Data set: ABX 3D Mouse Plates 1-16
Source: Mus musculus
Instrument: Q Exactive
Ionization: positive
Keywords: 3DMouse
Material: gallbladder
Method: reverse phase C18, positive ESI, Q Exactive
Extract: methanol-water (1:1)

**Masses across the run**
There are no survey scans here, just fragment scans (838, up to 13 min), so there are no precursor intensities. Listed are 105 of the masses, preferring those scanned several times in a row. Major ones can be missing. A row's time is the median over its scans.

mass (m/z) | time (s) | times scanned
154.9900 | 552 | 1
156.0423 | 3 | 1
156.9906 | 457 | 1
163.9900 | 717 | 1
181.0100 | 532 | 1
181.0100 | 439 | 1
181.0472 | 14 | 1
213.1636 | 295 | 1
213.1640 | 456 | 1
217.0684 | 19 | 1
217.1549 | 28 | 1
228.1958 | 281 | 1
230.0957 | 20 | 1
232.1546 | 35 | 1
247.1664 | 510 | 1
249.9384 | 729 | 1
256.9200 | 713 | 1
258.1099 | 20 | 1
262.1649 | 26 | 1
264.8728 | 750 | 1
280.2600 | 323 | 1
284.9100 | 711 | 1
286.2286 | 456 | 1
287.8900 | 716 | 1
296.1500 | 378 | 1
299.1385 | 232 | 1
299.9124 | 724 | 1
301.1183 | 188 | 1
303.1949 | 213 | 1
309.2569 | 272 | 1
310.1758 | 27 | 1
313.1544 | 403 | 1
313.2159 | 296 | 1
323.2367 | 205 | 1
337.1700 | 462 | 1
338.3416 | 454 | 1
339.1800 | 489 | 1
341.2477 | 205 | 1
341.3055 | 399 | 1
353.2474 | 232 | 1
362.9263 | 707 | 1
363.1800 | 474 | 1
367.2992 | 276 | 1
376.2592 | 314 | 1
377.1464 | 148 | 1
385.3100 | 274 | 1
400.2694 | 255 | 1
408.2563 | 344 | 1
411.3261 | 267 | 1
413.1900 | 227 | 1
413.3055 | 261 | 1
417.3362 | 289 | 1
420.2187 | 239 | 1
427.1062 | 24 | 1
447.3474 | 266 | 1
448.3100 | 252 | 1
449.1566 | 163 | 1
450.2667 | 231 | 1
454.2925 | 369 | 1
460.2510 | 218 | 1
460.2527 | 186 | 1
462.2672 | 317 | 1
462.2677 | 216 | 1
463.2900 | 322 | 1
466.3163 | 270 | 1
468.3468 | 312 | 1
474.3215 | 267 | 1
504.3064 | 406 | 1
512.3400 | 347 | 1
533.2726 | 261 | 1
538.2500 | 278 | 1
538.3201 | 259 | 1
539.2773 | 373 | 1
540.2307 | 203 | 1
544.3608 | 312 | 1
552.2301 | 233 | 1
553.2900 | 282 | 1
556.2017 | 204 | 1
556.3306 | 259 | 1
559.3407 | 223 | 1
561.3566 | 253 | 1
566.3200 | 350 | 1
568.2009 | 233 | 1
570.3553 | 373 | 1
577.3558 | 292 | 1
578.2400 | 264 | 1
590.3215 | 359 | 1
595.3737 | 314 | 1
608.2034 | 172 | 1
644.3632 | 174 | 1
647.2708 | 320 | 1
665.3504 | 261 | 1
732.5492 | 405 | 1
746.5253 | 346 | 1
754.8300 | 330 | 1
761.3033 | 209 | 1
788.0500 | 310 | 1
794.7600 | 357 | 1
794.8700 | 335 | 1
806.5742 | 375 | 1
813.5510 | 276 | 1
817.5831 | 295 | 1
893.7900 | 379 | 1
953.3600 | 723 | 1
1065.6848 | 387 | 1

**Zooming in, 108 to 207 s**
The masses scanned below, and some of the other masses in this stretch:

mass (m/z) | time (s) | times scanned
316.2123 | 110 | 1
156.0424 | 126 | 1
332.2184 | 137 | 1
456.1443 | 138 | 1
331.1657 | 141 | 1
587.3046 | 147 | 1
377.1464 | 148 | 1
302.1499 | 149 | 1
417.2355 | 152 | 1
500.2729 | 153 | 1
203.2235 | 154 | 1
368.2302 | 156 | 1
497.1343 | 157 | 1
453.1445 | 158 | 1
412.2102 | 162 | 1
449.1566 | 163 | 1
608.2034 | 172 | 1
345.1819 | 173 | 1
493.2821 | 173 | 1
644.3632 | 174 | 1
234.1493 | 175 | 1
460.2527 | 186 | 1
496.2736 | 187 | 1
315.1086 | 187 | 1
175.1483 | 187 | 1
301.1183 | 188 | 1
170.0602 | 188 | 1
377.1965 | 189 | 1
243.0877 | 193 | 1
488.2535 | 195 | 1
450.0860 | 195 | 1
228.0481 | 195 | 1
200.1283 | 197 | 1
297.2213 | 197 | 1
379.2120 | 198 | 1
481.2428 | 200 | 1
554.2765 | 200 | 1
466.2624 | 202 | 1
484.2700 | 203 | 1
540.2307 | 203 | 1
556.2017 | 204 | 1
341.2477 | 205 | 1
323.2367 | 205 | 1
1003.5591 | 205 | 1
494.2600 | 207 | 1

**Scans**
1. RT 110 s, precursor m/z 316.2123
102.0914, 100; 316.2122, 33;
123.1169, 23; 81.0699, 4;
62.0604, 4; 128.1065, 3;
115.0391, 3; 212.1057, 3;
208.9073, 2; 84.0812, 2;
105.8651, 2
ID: C16H30NO5+; most likely C16H29NO5 as [M+H]+. No structure assigned. Class: Fatty Acyls.
Ranked candidates for C16H29NO5 [M+H]+:
COC(=O)CCC(=O)OCCN1C(C)(C)CC(O)CC1(C)C: 0.11
CC1(C)CC(OC(=O)CCCC(=O)O)CC(C)(C)N1CCO (in silico): 0.03
COC(=O)CCC(=O)OC1CC(C)(C)N(CCO)C(C)(C)C1 (in silico): 0.03
none of these: 0.83
Annotated peaks:
81.0699: C6H9+
102.0914: C5H12NO+
123.1169: C9H15+ (loss of C7H15NO5)
316.2122: C16H30NO5+ (precursor)

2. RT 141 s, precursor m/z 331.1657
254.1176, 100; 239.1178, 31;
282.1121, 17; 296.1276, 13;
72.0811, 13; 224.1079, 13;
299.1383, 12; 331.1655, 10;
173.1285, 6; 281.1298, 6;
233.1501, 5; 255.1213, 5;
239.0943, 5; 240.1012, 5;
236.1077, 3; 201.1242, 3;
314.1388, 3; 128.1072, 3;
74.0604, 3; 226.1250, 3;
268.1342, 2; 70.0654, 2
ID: C18H23N2O4+; most likely C18H22N2O4 as [M+H]+. No structure assigned.
Annotated peaks:
72.0811: C4H10N+
173.1285: C8H17N2O2+ (loss of C10H6O2)
224.1079: C15H14NO+ (loss of C3H9NO3)
239.1178: C15H15N2O+ (loss of C3H8O3)
240.1012: C15H14NO2+ (loss of C3H9NO2)
254.1176: C16H16NO2+ (loss of C2H7NO2)
281.1298: C17H17N2O2+
282.1121: C17H16NO3+
296.1276: C18H18NO3+ (loss of H2O + NH3)
299.1383: C17H19N2O3+ (loss of CH4O)
331.1655: C18H23N2O4+ (precursor)

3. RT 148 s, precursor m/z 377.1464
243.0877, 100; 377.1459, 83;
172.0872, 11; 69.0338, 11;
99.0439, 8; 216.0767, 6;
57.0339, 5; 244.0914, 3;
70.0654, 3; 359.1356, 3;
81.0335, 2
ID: Riboflavin, C17H20N4O6, [M+H]+, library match (level 2). SMILES Cc1cc2nc3c(O)nc(=O)nc-3n(CC(O)C(O)C(O)CO)c2cc1C. Class: Pteridines and derivatives.
Annotated peaks:
57.0339: C3H5O+
69.0338: C4H5O+
81.0335: C5H5O+
99.0439: C5H7O2+
172.0872: C10H10N3+
216.0767: C11H10N3O2+ (loss of C6H11NO4)
243.0877: C12H11N4O2+ (*n1c2nc(=O)nc(O)c-2nc2cc(C)c(C)cc21)
359.1356: C17H19N4O5+ (loss of H2O)
377.1459: C17H21N4O6+ (precursor)

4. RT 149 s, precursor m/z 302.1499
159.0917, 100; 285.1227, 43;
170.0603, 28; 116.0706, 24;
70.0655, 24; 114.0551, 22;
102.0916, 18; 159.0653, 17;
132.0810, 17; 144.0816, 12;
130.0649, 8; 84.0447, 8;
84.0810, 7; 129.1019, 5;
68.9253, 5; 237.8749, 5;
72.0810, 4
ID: [M+H]+ of C16H19N3O3: trp-pro, NC(Cc1c[nH]c2ccccc12)C(=O)N1CCCC1C(=O)O, or an isomer much like it. Class: Carboxylic acids and derivatives.
Annotated peaks:
70.0655: C4H8N+
72.0810: C4H10N+
84.0447: C4H6NO+
84.0810: C5H10N+
102.0916: C5H12NO+
114.0551: C5H8NO2+ (loss of C11H12N2O)
116.0706: C5H10NO2+ (loss of C11H10N2O)
129.1019: C6H13N2O+ (loss of C10H7NO2)
130.0649: C9H8N+ (loss of C7H12N2O3)
132.0810: C9H10N+ (loss of C7H10N2O3)
144.0816: C10H10N+ (loss of C6H10N2O3)
159.0917: C10H11N2+ (loss of C6H9NO3)
170.0603: C11H8NO+ (loss of C5H12N2O2)
285.1227: C16H17N2O3+ (loss of NH3)

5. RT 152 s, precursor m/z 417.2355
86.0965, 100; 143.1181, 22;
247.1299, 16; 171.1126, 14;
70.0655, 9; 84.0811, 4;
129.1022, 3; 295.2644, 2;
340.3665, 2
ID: Tentative composition C18H33N4O7+.
Annotated peaks:
70.0655: C4H8N+
86.0965: C5H12N+
143.1181: C7H15N2O+
171.1126: C8H15N2O2+
247.1299: C10H19N2O5+ (loss of C8H14N2O2)

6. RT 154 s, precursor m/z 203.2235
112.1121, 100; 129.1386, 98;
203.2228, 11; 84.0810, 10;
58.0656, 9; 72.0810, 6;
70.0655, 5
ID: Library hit: Spermine; C10H26N4; [M+H]+; NCCCNCCCCNCCCN. Class: Organic nitrogen compounds > Organonitrogen compounds.
Annotated peaks:
58.0656: C3H8N+ (loss of C7H19N3)
70.0655: C4H8N+
72.0810: C4H10N+ (loss of C6H17N3)
84.0810: C5H10N+
129.1386: C7H17N2+ (*CCCCNCCCN)
203.2228: C10H27N4+ (precursor)

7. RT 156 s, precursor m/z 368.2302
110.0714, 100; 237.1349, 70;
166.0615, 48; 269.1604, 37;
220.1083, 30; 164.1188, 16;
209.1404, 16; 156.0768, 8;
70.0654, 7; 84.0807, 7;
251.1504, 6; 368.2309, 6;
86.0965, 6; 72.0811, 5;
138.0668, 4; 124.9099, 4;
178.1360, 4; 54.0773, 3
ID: Tentatively CC(C)CC(NC(=O)C(Cc1cnc[nH]1)NC(=O)C(N)C(C)C)C(=O)O or a related isomer (C17H29N5O4, [M+H]+). Class: Polypeptides.
Ranked candidates for C17H29N5O4 [M+H]+:
CCC(C)C(NC(=O)C(Cc1cnc[nH]1)NC(=O)C(N)C(C)C)C(=O)O: 0.12
CC(C)CC(NC(=O)C(Cc1cnc[nH]1)NC(=O)C(N)C(C)C)C(=O)O: 0.12
none of these: 0.76
Annotated peaks:
70.0654: C4H8N+
72.0811: C4H10N+
84.0807: C5H10N+
86.0965: C5H12N+
110.0714: C5H8N3+
156.0768: C6H10N3O2+
164.1188: C9H14N3+
166.0615: C7H8N3O2+
209.1404: C10H17N4O+ (loss of C7H13NO3)
220.1083: C11H14N3O2+ (loss of C6H16N2O2)
237.1349: C11H17N4O2+ (loss of C6H13NO2)
251.1504: C12H19N4O2+ (loss of C5H11NO2)
269.1604: C12H21N4O3+ (loss of C5H9NO)
368.2309: C17H30N5O4+ (precursor)

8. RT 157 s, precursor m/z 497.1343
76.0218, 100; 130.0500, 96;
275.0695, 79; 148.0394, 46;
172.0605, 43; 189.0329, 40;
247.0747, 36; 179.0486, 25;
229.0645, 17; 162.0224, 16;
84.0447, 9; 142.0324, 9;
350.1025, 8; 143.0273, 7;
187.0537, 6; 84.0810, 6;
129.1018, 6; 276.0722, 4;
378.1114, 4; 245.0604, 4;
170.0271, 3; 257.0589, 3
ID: C20H25N4O9S+; most likely C20H24N4O9S as [M+H]+. No structure assigned. Class: Carboxylic acids and derivatives.
Annotated peaks:
76.0218: C2H6NS+
84.0447: C4H6NO+
84.0810: C5H10N+
129.1018: C6H13N2O+
130.0500: C5H8NO3+
142.0324: C6H8NOS+
143.0273: C5H7N2OS+
148.0394: C8H6NO2+
162.0224: C5H8NO3S+
172.0605: C7H10NO4+
350.1025: C12H20N3O7S+ (loss of C8H5NO2)

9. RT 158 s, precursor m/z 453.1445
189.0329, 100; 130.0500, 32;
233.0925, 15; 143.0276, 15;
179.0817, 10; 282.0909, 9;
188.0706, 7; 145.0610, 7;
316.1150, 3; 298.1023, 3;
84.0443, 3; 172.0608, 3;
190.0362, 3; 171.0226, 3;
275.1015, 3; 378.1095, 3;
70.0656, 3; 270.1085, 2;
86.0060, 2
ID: C19H25N4O7S+; most likely C19H24N4O7S as [M+H]+. No structure assigned.
Ranked candidates for C19H24N4O7S [M+H]+:
CC(=O)NC(CCC(=O)NC(CSC=Nc1ccccc1)C(=O)NCC(=O)O)C(=O)O (in silico): 0.18
none of these: 0.82
Annotated peaks:
130.0500: C5H8NO3+
143.0276: C5H7N2OS+
145.0610: C5H9N2O3+
179.0817: C9H11N2O2+
188.0706: C11H10NO2+
233.0925: C12H13N2O3+
282.0909: C12H16N3O3S+ (loss of C7H9NO4)

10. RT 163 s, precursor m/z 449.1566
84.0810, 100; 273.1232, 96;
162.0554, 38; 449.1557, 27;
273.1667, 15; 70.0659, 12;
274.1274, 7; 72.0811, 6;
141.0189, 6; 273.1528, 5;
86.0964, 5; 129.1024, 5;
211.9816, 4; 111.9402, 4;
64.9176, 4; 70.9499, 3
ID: Fragments with one fitting formula: 141.0189 C6H5O4+, 129.1024 C6H13N2O+, 86.0964 C5H12N+, 84.0810 C5H10N+, 72.0811 C4H10N+. Commonly read as 84.0810 (lysine or pipecolate immonium), though other structures fit. No formula scored well. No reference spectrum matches.

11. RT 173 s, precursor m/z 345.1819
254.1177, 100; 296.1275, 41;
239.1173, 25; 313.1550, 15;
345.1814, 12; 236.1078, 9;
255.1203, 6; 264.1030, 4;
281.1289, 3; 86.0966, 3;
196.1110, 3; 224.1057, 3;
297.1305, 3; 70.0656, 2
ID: Tentative composition C19H25N2O4+. A better scan would help confirm this.
Annotated peaks:
236.1078: C16H14NO+
239.1173: C15H15N2O+ (loss of C4H10O3)
254.1177: C16H16NO2+ (loss of C3H9NO2)
296.1275: C18H18NO3+
313.1550: C18H21N2O3+ (loss of CH4O)
345.1814: C19H25N2O4+ (precursor)

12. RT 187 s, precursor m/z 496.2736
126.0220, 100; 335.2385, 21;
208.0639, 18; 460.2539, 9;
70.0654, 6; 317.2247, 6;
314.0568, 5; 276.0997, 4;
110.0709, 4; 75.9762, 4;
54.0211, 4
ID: Ion formula C26H42NO6S+; adduct and structure open. Class: Steroids and steroid derivatives.
Annotated peaks:
70.0654: C4H8N+
126.0220: C2H8NO3S+
208.0639: C7H14NO4S+
335.2385: C24H31O+

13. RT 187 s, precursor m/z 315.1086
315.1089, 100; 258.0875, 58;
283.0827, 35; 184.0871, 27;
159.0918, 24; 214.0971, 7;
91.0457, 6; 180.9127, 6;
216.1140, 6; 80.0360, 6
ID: C15H15N4O4+; most likely C15H14N4O4 as [M+H]+. No structure assigned. Class: Pteridines and derivatives.
Annotated peaks:
80.0360: C4H4N2+•
159.0918: C10H11N2+ (loss of C5H4N2O4)
184.0871: C11H10N3+ (loss of C4H5NO4)
214.0971: C12H12N3O+ (loss of C3H3NO3)
216.1140: C12H14N3O+ (loss of C3HNO3)
258.0875: C13H12N3O3+ (loss of C2H3NO)
283.0827: C14H11N4O3+ (loss of CH4O)
315.1089: C15H15N4O4+ (precursor)

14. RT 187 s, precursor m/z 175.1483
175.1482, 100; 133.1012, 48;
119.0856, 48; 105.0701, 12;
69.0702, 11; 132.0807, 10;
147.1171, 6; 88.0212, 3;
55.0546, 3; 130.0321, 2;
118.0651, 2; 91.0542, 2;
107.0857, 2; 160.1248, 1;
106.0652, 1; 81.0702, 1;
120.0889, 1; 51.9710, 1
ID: Ion formula C13H19+; adduct and structure open.
Ranked candidates for C13H20O [M+H-H2O]+:
2,5,5-trimethyl-1,3,6,7-tetrahydronaphthalen-2-ol, CC1(O)CC=C2C(=CCCC2(C)C)C1: 0.12
CC1=CC2=CC(O)CC(C)(C)C2CC1 (in silico): 0.03
none of these: 0.85
Annotated peaks:
55.0546: C4H7+ (loss of C9H12)
69.0702: C5H9+ (loss of C8H10)
91.0542: C7H7+ (loss of C6H12)
105.0701: C8H9+ (loss of C5H10)
119.0856: C9H11+ (loss of C4H8)
133.1012: C10H13+ (loss of C3H6)
147.1171: C11H15+ (loss of C2H4)
175.1482: C13H19+ (precursor)

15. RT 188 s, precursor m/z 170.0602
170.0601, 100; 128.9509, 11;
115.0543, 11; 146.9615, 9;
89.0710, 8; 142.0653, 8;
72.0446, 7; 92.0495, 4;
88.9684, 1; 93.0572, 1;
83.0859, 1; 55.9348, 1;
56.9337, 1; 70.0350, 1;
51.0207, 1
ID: Ion formula C11H8NO+; adduct and structure open. Possibly formed in the source.

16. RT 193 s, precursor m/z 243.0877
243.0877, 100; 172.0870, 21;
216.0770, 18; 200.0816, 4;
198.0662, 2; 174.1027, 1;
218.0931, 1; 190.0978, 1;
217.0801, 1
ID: Level 2: lumichrome | C12H10N4O2 | [M+H]+ | Cc1cc2nc3nc(O)nc(O)c3nc2cc1C. Class: Pteridines and derivatives.
Annotated peaks:
172.0870: C10H10N3+ (loss of C2HNO2)
198.0662: C11H8N3O+ (loss of CH3NO)
200.0816: C11H10N3O+ (loss of HNCO)
216.0770: C11H10N3O2+ (loss of HCN)
243.0877: C12H11N4O2+ (precursor)

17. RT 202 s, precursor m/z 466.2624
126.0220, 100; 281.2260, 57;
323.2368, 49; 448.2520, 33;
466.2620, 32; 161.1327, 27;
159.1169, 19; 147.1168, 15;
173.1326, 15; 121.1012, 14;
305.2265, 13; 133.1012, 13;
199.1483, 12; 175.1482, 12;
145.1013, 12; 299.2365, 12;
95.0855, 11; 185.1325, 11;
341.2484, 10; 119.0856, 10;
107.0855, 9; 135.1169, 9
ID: Ion formula C25H40NO5S+; adduct and structure open. Class: Steroids and steroid derivatives.
Annotated peaks:
95.0855: C7H11+
107.0855: C8H11+
119.0856: C9H11+
121.1012: C9H13+
126.0220: C2H8NO3S+
133.1012: C10H13+
135.1169: C10H15+
145.1013: C11H13+
147.1168: C11H15+
159.1169: C12H15+
161.1327: C12H17+
173.1326: C13H17+
175.1482: C13H19+
185.1325: C14H17+
199.1483: C15H19+
281.2260: C21H29+ (loss of C4H11NO5S)
299.2365: C21H31O+ (loss of C4H9NO4S)
305.2265: C23H29+
323.2368: C23H31O+
341.2484: C23H33O2+ (loss of C2H7NO3S)
448.2520: C25H38NO4S+ (loss of H2O)
466.2620: C25H40NO5S+ (precursor)

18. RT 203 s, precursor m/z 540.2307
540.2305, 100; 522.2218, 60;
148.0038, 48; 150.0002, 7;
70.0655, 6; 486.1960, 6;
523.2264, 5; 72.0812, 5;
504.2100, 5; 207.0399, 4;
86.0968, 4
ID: Losses from the precursor: H2O to 522.2218. Fragments with one fitting formula: 86.0968 C5H12N+, 72.0812 C4H10N+, 70.0655 C4H8N+. Formula candidates: C29H32F2N3O5+, score 0.09. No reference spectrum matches.

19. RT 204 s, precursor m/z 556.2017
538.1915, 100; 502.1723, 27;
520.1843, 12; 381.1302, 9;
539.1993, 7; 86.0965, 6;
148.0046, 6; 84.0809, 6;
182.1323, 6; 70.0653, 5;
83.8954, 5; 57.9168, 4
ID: Tentative composition C25H34NO13+.
Annotated peaks:
70.0653: C4H8N+
84.0809: C5H10N+
86.0965: C5H12N+
502.1723: C25H28NO10+ (loss of 3 H2O)
538.1915: C25H32NO12+ (loss of H2O)

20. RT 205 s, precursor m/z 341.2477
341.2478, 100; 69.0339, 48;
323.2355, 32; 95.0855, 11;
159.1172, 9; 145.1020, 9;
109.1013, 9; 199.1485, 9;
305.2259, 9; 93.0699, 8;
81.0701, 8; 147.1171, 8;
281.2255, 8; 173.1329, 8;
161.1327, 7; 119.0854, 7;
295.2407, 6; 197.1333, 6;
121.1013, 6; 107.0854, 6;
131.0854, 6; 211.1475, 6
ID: Ion formula C23H33O2+; adduct and structure open.
Ranked candidates for C23H36O4 [M+H-2H2O]+:
Nor-3k, 7a-COOH, CC(CC(=O)O)C1CCC2C3C(O)CC4CC(=O)CCC4(C)C3CCC12C: 0.25
CC(CC(=O)O)C1CCC2C3CC(O)C4CC(=O)CCC4(C)C3CCC12C: 0.12
none of these: 0.63
Annotated peaks:
69.0339: C4H5O+
81.0701: C6H9+
93.0699: C7H9+
95.0855: C7H11+
107.0854: C8H11+
109.1013: C8H13+
119.0854: C9H11+
121.1013: C9H13+
131.0854: C10H11+
145.1020: C11H13+ (loss of C12H20O2)
147.1171: C11H15+ (loss of C12H18O2)
159.1172: C12H15+ (loss of C11H18O2)
161.1327: C12H17+ (loss of C11H16O2)
173.1329: C13H17+ (loss of C10H16O2)
197.1333: C15H17+ (loss of C8H16O2)
199.1485: C15H19+ (loss of C8H14O2)
211.1475: C16H19+ (loss of C7H14O2)
281.2255: C21H29+ (loss of C2H4O2)
305.2259: C23H29+ (loss of 2 H2O)
341.2478: C23H33O2+ (precursor)

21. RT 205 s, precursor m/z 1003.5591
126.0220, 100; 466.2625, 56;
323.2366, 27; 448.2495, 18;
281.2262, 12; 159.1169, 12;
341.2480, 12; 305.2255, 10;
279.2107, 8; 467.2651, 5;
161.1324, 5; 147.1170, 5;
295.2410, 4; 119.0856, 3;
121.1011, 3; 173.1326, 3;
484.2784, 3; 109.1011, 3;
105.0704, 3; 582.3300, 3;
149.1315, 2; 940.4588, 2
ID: Tentative composition C50H87N2O14S2+. Class: Steroids and steroid derivatives.
Ranked candidates for C25H43NO7S [2M+H]+:
CC(CC(=O)NCCS(=O)(=O)O)C1CCC2C3C(O)C(O)C4CC(O)CCC4(C)C3CCC12C (in silico): 0.17
CC12CCC(O)CC1CC(O)C1C2CC(O)C2(C)C(CCCC(=O)NCCS(=O)(=O)O)CCC12: 0.04
none of these: 0.79
Annotated peaks:
126.0220: C2H8NO3S+
147.1170: C11H15+
159.1169: C12H15+
161.1324: C12H17+
281.2262: C21H29+
341.2480: C23H33O2+
448.2495: C28H34NO4+
466.2625: C25H40NO5S+

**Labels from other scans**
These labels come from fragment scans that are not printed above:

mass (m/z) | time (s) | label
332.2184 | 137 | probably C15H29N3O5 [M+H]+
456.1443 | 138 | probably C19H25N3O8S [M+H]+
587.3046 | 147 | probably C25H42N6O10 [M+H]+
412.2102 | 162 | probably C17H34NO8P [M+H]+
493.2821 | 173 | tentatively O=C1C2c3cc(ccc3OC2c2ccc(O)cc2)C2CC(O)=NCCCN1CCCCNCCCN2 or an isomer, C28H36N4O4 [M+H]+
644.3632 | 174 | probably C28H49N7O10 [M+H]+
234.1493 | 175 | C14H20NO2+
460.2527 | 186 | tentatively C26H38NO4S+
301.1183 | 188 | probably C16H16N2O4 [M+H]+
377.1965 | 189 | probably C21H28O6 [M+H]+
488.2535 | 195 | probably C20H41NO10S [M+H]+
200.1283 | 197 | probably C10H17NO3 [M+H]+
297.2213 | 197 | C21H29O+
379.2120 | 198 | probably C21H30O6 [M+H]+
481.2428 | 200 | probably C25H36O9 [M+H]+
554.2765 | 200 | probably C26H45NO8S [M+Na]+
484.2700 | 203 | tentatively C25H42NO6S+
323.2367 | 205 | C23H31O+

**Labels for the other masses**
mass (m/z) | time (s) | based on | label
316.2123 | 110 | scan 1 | probably C16H29NO5 [M+H]+
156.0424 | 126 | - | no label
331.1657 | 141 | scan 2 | probably C18H22N2O4 [M+H]+
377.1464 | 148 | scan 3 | putatively Riboflavin, C17H20N4O6 [M+H]+
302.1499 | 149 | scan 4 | trp-pro or an isomer, C16H19N3O3 [M+H]+
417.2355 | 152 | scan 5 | tentatively C18H33N4O7+
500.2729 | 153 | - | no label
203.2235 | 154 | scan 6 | putatively Spermine, C10H26N4 [M+H]+
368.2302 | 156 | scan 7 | tentatively CC(C)CC(NC(=O)C(Cc1cnc[nH]1)NC(=O)C(N)C(C)C)C(=O)O or an isomer, C17H29N5O4 [M+H]+
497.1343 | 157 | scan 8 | probably C20H24N4O9S [M+H]+
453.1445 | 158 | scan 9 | probably C19H24N4O7S [M+H]+
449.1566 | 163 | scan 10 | no label
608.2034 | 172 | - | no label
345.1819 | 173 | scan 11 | tentatively C19H25N2O4+
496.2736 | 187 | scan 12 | C26H42NO6S+
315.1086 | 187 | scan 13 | probably C15H14N4O4 [M+H]+
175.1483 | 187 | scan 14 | C13H19+
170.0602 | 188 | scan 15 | probably C11H8NO+
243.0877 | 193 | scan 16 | putatively lumichrome, C12H10N4O2 [M+H]+
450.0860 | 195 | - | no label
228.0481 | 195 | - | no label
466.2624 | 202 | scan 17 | C25H40NO5S+
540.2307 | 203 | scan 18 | no label
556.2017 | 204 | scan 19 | tentatively C25H34NO13+
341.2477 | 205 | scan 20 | C23H33O2+
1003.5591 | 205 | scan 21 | tentatively C50H87N2O14S2+
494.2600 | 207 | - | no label